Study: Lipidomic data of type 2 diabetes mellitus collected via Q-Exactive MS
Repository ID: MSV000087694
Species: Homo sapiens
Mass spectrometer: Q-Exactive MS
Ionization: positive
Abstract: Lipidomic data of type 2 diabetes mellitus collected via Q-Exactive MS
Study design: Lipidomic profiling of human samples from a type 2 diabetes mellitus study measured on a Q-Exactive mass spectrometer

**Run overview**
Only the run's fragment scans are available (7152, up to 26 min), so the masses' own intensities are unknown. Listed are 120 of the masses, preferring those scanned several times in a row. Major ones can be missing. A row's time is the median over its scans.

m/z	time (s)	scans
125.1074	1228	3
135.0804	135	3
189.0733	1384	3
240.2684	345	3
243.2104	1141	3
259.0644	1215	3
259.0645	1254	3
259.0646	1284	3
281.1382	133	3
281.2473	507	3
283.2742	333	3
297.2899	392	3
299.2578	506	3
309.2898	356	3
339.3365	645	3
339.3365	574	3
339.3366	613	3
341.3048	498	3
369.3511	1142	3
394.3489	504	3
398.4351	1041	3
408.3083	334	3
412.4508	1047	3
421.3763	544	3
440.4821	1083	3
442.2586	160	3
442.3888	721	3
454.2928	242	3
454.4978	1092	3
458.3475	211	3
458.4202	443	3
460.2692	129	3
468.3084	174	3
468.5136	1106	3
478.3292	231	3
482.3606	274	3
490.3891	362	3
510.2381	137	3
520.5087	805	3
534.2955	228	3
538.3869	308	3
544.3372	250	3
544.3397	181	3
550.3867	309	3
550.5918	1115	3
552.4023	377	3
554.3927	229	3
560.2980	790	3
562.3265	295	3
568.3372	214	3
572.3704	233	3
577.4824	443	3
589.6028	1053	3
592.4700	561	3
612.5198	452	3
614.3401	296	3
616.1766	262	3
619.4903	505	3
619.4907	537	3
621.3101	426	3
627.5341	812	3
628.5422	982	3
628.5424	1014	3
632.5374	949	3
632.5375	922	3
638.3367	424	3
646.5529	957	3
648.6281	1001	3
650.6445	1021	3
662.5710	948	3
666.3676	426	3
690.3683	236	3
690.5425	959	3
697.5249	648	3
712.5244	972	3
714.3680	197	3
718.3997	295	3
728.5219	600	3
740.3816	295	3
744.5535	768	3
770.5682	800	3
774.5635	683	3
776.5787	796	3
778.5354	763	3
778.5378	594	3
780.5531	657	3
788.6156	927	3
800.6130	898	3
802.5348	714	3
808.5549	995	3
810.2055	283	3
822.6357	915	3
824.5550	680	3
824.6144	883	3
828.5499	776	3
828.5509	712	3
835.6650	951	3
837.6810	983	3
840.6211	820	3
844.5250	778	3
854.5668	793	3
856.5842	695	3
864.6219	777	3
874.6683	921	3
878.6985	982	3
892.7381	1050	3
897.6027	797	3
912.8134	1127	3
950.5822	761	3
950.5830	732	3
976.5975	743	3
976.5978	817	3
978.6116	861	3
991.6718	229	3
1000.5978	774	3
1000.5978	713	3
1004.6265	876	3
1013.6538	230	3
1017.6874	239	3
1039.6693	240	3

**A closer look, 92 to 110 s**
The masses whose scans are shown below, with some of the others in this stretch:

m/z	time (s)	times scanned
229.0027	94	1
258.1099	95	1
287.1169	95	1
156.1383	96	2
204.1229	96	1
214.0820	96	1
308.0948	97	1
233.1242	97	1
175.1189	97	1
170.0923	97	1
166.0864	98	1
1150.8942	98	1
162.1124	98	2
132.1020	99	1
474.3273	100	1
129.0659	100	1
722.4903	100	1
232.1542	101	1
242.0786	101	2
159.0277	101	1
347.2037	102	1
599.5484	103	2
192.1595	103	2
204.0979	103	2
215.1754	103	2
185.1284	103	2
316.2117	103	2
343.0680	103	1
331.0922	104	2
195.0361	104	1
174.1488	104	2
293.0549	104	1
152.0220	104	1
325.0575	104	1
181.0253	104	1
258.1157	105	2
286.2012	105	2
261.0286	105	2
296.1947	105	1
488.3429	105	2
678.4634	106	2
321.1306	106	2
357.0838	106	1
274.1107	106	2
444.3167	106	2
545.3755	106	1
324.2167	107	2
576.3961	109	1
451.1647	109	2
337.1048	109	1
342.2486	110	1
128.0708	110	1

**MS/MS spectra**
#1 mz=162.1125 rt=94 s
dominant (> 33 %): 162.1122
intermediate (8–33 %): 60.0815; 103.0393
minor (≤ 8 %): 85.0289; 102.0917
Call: Composition C7H16NO3+; not identified further.
Peak assignments:
  m/z 60.0815 C3H10N+
  m/z 85.0289 C4H5O2+
  m/z 102.0917 C5H12NO+ (C2H4O2 lost)
  m/z 103.0393 C4H7O3+ (C3H9N lost)
  m/z 162.1122 C7H16NO3+ (precursor)

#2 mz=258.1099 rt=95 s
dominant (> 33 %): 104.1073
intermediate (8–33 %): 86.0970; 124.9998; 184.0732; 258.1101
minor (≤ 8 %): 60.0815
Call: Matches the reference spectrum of Glycero-3-phosphocholine. Formula C8H21NO6P, ion [M]+, structure O(CC[N+](C)(C)C)P(=O)(O)OCC(O)CO. Class: Lipids and lipid-like molecules > Glycerophospholipids.
Peak assignments:
  m/z 60.0815 C3H10N+
  m/z 86.0970 C5H12N+
  m/z 104.1073 C5H14NO+
  m/z 124.9998 C2H6O4P+
  m/z 184.0732 C5H15NO4P+ (C3H6O2 lost)
  m/z 258.1101 C8H21NO6P+ (precursor)

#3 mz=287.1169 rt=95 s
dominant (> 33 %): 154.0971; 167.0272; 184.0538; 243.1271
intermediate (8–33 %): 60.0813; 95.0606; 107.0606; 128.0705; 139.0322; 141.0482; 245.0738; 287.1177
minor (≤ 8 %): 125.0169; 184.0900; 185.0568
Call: Ion C11H19N4O3S+, likely [M]+ of C11H19N4O3S; structure open. Class: Carboxylic acids and derivatives.
Peak assignments:
  m/z 60.0813 C3H10N+
  m/z 95.0606 C5H7N2+
  m/z 107.0606 C6H7N2+
  m/z 125.0169 C5H5N2S+
  m/z 128.0705 C6H10NO2+
  m/z 139.0322 C6H7N2S+
  m/z 141.0482 C6H9N2S+
  m/z 154.0971 C7H12N3O+
  m/z 167.0272 C7H7N2OS+
  m/z 184.0538 C7H10N3OS+
  m/z 184.0900 C8H14N3S+
  m/z 243.1271 C10H19N4OS+ (CO2 lost)
  m/z 287.1177 C11H19N4O3S+ (precursor)
Possible structures for C11H19N4O3S [M]+ (probability):
  C[N+](C)(C)C(Cc1cnc(SCC(N)=O)[nH]1)C(=O)O (in silico): 0.17
  none of these: 0.83

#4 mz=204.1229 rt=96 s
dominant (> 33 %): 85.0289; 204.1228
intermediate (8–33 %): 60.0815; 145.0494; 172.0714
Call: Composition C9H18NO4+; not identified further. Class: Carboxylic acids and derivatives.
Peak assignments:
  m/z 60.0815 C3H10N+
  m/z 85.0289 C4H5O2+
  m/z 145.0494 C6H9O4+ (C3H9N lost)
  m/z 204.1228 C9H18NO4+ (precursor)

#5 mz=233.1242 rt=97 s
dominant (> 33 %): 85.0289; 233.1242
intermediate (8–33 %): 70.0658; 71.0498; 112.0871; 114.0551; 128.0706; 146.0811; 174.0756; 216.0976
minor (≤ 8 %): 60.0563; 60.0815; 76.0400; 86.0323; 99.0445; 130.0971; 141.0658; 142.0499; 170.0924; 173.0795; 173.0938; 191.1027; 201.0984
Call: Ion C8H17N4O4+, likely [M+H]+ of C8H16N4O4; structure open. Class: Carboxylic acids and derivatives.
Peak assignments:
  m/z 60.0815 C3H10N+
  m/z 70.0658 C4H8N+
  m/z 71.0498 C4H7O+
  m/z 76.0400 C2H6NO2+
  m/z 85.0289 C4H5O2+
  m/z 99.0445 C5H7O2+
  m/z 112.0871 C5H10N3+
  m/z 114.0551 C5H8NO2+
  m/z 128.0706 C6H10NO2+
  m/z 130.0971 C5H12N3O+
  m/z 141.0658 C6H9N2O2+ (C2H8N2O2 lost)
  m/z 142.0499 C6H8NO3+ (C2H9N3O lost)
  m/z 146.0811 C6H12NO3+ (C2H5N3O lost)
  m/z 170.0924 C7H12N3O2+ (CH5NO2 lost)
  m/z 191.1027 C7H15N2O4+ (CH2N2 lost)
  m/z 201.0984 C7H13N4O3+ (CH4O lost)
  m/z 216.0976 C8H14N3O4+ (NH3 lost)
  m/z 233.1242 C8H17N4O4+ (precursor)
Possible structures for C8H16N4O4 [M+H]+ (probability):
  COC(=O)NC(CCCN=C(N)N)C(=O)O: 0.23
  NC(N)=NCCCC(NC(=O)CO)C(=O)O: 0.03
  none of these: 0.74

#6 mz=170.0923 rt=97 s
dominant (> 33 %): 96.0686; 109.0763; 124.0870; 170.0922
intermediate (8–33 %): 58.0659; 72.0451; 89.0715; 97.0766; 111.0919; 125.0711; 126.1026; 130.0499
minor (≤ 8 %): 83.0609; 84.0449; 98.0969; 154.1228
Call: Formula C7H11N3O2, ion [M+H]+. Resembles 3-methylhistidine (Cn1cncc1CC(N)C(=O)O) but not peak for peak; possibly an isomer. The isomer 1-Methyl-L-histidine (Cn1cnc(CC(N)C(=O)O)c1) fits about as well. Compound class: Carboxylic acids and derivatives.
Peak assignments:
  m/z 83.0609 C4H7N2+ (C3H5NO2 lost)
  m/z 97.0766 C5H9N2+ (C2H3NO2 lost)
  m/z 109.0763 C6H9N2+ (CH3NO2 lost)
  m/z 124.0870 C6H10N3+ (CH2O2 lost)
  m/z 125.0711 C6H9N2O+ (CH3NO lost)
  m/z 126.1026 C6H12N3+ (CO2 lost)
  m/z 170.0922 C7H12N3O2+ (precursor)

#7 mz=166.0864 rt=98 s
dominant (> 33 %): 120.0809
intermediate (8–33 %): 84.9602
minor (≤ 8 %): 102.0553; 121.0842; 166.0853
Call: [M+H]+ of Phenylalanine (C9H11NO2); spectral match. NC(Cc1ccccc1)C(=O)O. (Organic acids and derivatives / Carboxylic acids and derivatives).
Peak assignments:
  m/z 120.0809 C8H10N+ (CH2O2 lost)
  m/z 166.0853 C9H12NO2+ (precursor)

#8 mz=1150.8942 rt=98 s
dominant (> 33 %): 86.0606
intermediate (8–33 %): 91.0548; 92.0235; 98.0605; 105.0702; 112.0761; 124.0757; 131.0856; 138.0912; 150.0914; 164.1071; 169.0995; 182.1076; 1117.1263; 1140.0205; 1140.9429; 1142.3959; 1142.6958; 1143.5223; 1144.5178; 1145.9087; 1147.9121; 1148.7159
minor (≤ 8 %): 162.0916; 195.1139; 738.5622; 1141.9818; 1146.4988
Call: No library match. Formula: undetermined. Small ions: 164.1071 C10H14NO+, 150.0914 C9H12NO+, 131.0856 C10H11+, 124.0757 C7H10NO+, 112.0761 C6H10NO+, 105.0702 C8H9+, 98.0605 C5H8NO+, 91.0548 C7H7+, 86.0606 C4H8NO+.

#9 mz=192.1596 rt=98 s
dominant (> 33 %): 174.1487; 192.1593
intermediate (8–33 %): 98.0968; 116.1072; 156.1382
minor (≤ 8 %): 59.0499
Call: C9H21NO3, seen as [M+H]+. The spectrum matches Triisopropanolamine, CC(O)CN(CC(C)O)CC(C)O (MSI level 2).
Peak assignments:
  m/z 59.0499 C3H7O+
  m/z 98.0968 C6H12N+
  m/z 116.1072 C6H14NO+ (C3H8O2 lost)
  m/z 156.1382 C9H18NO+ (2 H2O lost)
  m/z 174.1487 C9H20NO2+ (H2O lost)
  m/z 192.1593 C9H22NO3+ (precursor)

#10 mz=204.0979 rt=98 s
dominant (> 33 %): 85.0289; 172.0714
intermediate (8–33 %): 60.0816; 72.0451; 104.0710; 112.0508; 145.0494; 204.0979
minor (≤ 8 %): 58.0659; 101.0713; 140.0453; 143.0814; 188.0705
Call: Composition C7H14N3O4+; not identified further. Class: Carboxylic acids and derivatives.
Peak assignments:
  m/z 58.0659 C3H8N+
  m/z 60.0816 C3H10N+
  m/z 72.0451 C3H6NO+
  m/z 85.0289 C4H5O2+
  m/z 101.0713 C4H9N2O+
  m/z 104.0710 C4H10NO2+
  m/z 112.0508 C4H6N3O+ (C3H8O3 lost)
  m/z 140.0453 C5H6N3O2+
  m/z 143.0814 C6H11N2O2+ (CH3NO2 lost)
  m/z 145.0494 C6H9O4+ (CH5N3 lost)
  m/z 172.0714 C6H10N3O3+ (CH4O lost)
  m/z 204.0979 C7H14N3O4+ (precursor)

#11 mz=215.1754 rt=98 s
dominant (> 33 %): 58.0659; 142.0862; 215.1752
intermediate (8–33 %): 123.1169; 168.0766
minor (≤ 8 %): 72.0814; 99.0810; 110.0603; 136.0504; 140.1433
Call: Ion C11H23N2O2+, likely [M+H]+ of C11H22N2O2; structure open.
Peak assignments:
  m/z 58.0659 C3H8N+
  m/z 72.0814 C4H10N+
  m/z 99.0810 C6H11O+
  m/z 110.0603 C6H8NO+
  m/z 123.1169 C9H15+ (C2H8N2O2 lost)
  m/z 140.1433 C9H18N+ (C2H5NO2 lost)
  m/z 142.0862 C7H12NO2+ (C4H11N lost)
  m/z 215.1752 C11H23N2O2+ (precursor)
Possible structures for C11H22N2O2 [M+H]+ (probability):
  methyl N-(2,2,6,6-tetramethylpiperidin-4-yl)carbamate, COC(=O)NC1CC(C)(C)NC(C)(C)C1: 0.21
  2-hydroxy-N-(2,2,6,6-tetramethylpiperidin-4-yl)acetamide, CC1(C)CC(NC(=O)CO)CC(C)(C)N1: 0.10
  2-[(2,2,6,6-tetramethylpiperidin-4-yl)amino]acetic acid, CC1(C)CC(NCC(=O)O)CC(C)(C)N1: 0.04
  none of these: 0.65

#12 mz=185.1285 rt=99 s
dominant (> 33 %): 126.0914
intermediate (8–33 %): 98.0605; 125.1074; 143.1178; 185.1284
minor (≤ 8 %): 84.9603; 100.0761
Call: Composition C9H17N2O2+; not identified further. Class: Pyrrolidines.
Peak assignments:
  m/z 98.0605 C5H8NO+ (C4H9NO lost)
  m/z 100.0761 C5H10NO+ (C4H7NO lost)
  m/z 125.1074 C7H13N2+ (C2H4O2 lost)
  m/z 126.0914 C7H12NO+ (C2H5NO lost)
  m/z 143.1178 C7H15N2O+ (C2H2O lost)
  m/z 185.1284 C9H17N2O2+ (precursor)

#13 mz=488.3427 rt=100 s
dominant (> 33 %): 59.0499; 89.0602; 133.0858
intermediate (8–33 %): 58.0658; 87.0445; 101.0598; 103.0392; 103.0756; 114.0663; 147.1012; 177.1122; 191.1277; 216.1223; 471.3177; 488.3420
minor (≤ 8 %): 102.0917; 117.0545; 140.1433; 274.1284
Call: Ion C22H50NO10+, likely [M+NH4]+ of C22H46O10; structure open. Class: Organooxygen compounds.
Peak assignments:
  m/z 59.0499 C3H7O+
  m/z 87.0445 C4H7O2+
  m/z 89.0602 C4H9O2+
  m/z 101.0598 C5H9O2+
  m/z 103.0392 C4H7O3+
  m/z 103.0756 C5H11O2+
  m/z 117.0545 C5H9O3+
  m/z 133.0858 C6H13O3+
  m/z 147.1012 C7H15O3+
  m/z 177.1122 C8H17O4+
  m/z 191.1277 C9H19O4+
  m/z 471.3177 C22H47O10+ (NH3 lost)
  m/z 488.3420 C22H50NO10+ (precursor)
Possible structures for C22H46O10 [M+NH4]+ (probability):
  CCCOCCOCCOCCOCCOCCOCCOCCOCCOCCOC: 0.28
  COCCOCCOCCOCCOCCOCCOCCOCCOCCOC(C)C: 0.11
  none of these: 0.61

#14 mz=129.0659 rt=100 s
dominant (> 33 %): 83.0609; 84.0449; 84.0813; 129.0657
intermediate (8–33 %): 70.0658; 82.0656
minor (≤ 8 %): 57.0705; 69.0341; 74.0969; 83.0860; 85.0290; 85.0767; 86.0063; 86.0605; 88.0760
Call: Composition C5H9N2O2+; not identified further. Class: Carboxylic acids and derivatives.
Peak assignments:
  m/z 57.0705 C4H9+ (CN2O2 lost)
  m/z 69.0341 C4H5O+ (CH4N2O lost)
  m/z 70.0658 C4H8N+ (CHNO2 lost)
  m/z 83.0609 C4H7N2+ (CH2O2 lost)
  m/z 84.0449 C4H6NO+ (CH3NO lost)
  m/z 85.0290 C4H5O2+ (CH4N2 lost)
  m/z 85.0767 C4H9N2+ (CO2 lost)
  m/z 86.0605 C4H8NO+ (HNCO lost)
  m/z 129.0657 C5H9N2O2+ (precursor)

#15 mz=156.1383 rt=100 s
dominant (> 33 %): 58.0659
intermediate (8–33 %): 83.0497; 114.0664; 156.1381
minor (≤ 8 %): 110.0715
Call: Composition C9H18NO+; not identified further. Class: Piperidines. May be an in-source fragment.
Peak assignments:
  m/z 58.0659 C3H8N+ (C6H10O lost)
  m/z 83.0497 C5H7O+ (C4H11N lost)
  m/z 156.1381 C9H18NO+ (precursor)

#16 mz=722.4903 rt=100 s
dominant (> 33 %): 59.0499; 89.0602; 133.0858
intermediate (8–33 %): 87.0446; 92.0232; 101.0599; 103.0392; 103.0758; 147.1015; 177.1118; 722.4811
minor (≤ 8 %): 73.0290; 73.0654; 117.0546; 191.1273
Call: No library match. Formula: undetermined. Small ions: 147.1015 C7H15O3+, 103.0758 C5H11O2+, 103.0392 C4H7O3+, 101.0599 C5H9O2+, 89.0602 C4H9O2+, 87.0446 C4H7O2+, 73.0290 C3H5O2+.

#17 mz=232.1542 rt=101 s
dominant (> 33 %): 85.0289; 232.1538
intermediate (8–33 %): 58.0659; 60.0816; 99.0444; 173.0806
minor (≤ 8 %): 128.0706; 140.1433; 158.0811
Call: CAR 4:0, C11H21NO4, [M+H]+; acylcarnitine by its class-specific fragments. Branching and the place of the chain on the backbone are not determined.
Peak assignments:
  m/z 58.0659 C3H8N+
  m/z 60.0816 C3H10N+
  m/z 85.0289 C4H5O2+
  m/z 99.0444 C5H7O2+
  m/z 128.0706 C6H10NO2+
  m/z 140.1433 C9H18N+ (C2H4O4 lost)
  m/z 158.0811 C7H12NO3+ (C4H10O lost)
  m/z 173.0806 C8H13O4+ (C3H9N lost)
  m/z 232.1538 C11H22NO4+ (precursor)

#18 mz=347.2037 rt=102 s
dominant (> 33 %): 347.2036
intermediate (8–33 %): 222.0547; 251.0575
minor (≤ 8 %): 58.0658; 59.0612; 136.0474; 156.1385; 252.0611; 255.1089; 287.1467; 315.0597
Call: Ion formula probably C15H32NaO7+. Another ion of the same compound would help confirm this.

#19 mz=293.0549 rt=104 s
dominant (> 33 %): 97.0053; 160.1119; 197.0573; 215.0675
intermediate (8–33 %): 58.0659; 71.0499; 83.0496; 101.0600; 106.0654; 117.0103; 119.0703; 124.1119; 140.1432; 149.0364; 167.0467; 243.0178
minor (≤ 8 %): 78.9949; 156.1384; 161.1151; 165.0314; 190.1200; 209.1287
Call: Ion C7H19O8P2+, likely [M+H]+ of C7H18O8P2; structure open. Class: Organic phosphonic acids and derivatives.
Peak assignments:
  m/z 71.0499 C4H7O+
  m/z 83.0496 C5H7O+
  m/z 97.0053 CH6O3P+
  m/z 101.0600 C5H9O2+
  m/z 119.0703 C5H11O3+
  m/z 149.0364 C5H10O3P+
  m/z 165.0314 C5H10O4P+
  m/z 167.0467 C5H12O4P+
  m/z 197.0573 C6H14O5P+ (CH5O3P lost)
  m/z 243.0178 C6H13O6P2+
Possible structures for C7H18O8P2 [M+H]+ (probability):
  CP(=O)(O)OCC(CO)(CO)COP(C)(=O)O: 0.46
  none of these: 0.54

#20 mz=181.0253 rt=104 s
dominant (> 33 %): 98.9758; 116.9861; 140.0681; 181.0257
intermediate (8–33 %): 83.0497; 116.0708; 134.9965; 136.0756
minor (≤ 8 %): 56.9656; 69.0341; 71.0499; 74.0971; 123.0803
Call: Likely calcium adduct ion: CaC3H11NO5+.

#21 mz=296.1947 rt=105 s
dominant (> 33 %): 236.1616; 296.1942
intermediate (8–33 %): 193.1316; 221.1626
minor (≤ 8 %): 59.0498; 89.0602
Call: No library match. Formula: undetermined. Precursor loses C2H5NO2 to 221.1626. Small ions: 89.0602 C4H9O2+, 59.0498 C3H7O+.

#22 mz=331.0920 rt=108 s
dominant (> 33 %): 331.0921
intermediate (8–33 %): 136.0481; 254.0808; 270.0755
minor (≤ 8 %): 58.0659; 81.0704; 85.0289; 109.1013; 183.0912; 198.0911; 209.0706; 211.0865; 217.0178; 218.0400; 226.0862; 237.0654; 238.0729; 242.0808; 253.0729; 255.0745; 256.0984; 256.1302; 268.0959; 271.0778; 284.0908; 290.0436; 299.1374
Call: Composition C16H15N2O6+; not identified further.

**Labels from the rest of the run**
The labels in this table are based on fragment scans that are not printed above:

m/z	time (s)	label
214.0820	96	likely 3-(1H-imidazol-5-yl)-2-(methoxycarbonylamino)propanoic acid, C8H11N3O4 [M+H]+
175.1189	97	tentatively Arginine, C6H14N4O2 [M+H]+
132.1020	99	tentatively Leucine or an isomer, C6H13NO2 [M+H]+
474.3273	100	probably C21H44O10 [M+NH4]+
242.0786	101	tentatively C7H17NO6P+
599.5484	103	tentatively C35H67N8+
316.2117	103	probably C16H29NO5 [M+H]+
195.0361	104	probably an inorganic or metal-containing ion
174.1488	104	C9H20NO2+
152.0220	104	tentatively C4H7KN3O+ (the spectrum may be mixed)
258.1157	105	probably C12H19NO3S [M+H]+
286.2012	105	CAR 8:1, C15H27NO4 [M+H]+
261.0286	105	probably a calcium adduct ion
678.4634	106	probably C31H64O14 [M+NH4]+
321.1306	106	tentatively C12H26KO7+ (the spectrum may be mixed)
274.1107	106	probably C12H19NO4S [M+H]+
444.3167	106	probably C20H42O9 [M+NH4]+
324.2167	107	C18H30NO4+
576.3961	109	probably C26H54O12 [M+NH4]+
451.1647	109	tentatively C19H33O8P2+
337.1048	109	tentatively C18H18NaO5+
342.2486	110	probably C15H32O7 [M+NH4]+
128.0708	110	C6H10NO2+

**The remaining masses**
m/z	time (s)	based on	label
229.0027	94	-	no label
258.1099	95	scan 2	putatively Glycero-3-phosphocholine, C8H21NO6P [M]+
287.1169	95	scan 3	probably C11H19N4O3S [M]+
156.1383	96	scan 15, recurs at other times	C9H18NO+ (perhaps background, or a peak's tail)
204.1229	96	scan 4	C9H18NO4+
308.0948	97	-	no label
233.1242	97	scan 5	probably C8H16N4O4 [M+H]+
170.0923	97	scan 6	tentatively 3-methylhistidine or an isomer, C7H11N3O2 [M+H]+
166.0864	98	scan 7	putatively Phenylalanine, C9H11NO2 [M+H]+
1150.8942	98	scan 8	no label
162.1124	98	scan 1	C7H16NO3+
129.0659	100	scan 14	C5H9N2O2+
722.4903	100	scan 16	no label
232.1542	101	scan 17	CAR 4:0, C11H21NO4 [M+H]+
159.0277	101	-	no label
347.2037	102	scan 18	tentatively C15H32NaO7+
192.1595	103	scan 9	putatively Triisopropanolamine, C9H21NO3 [M+H]+, usually a lab contaminant
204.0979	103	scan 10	C7H14N3O4+
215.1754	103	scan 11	probably C11H22N2O2 [M+H]+
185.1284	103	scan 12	C9H17N2O2+
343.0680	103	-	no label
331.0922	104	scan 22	probably C16H15N2O6+
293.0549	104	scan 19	probably C7H18O8P2 [M+H]+
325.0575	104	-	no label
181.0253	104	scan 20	probably a calcium adduct ion
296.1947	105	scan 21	no label
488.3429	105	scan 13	probably C22H46O10 [M+NH4]+
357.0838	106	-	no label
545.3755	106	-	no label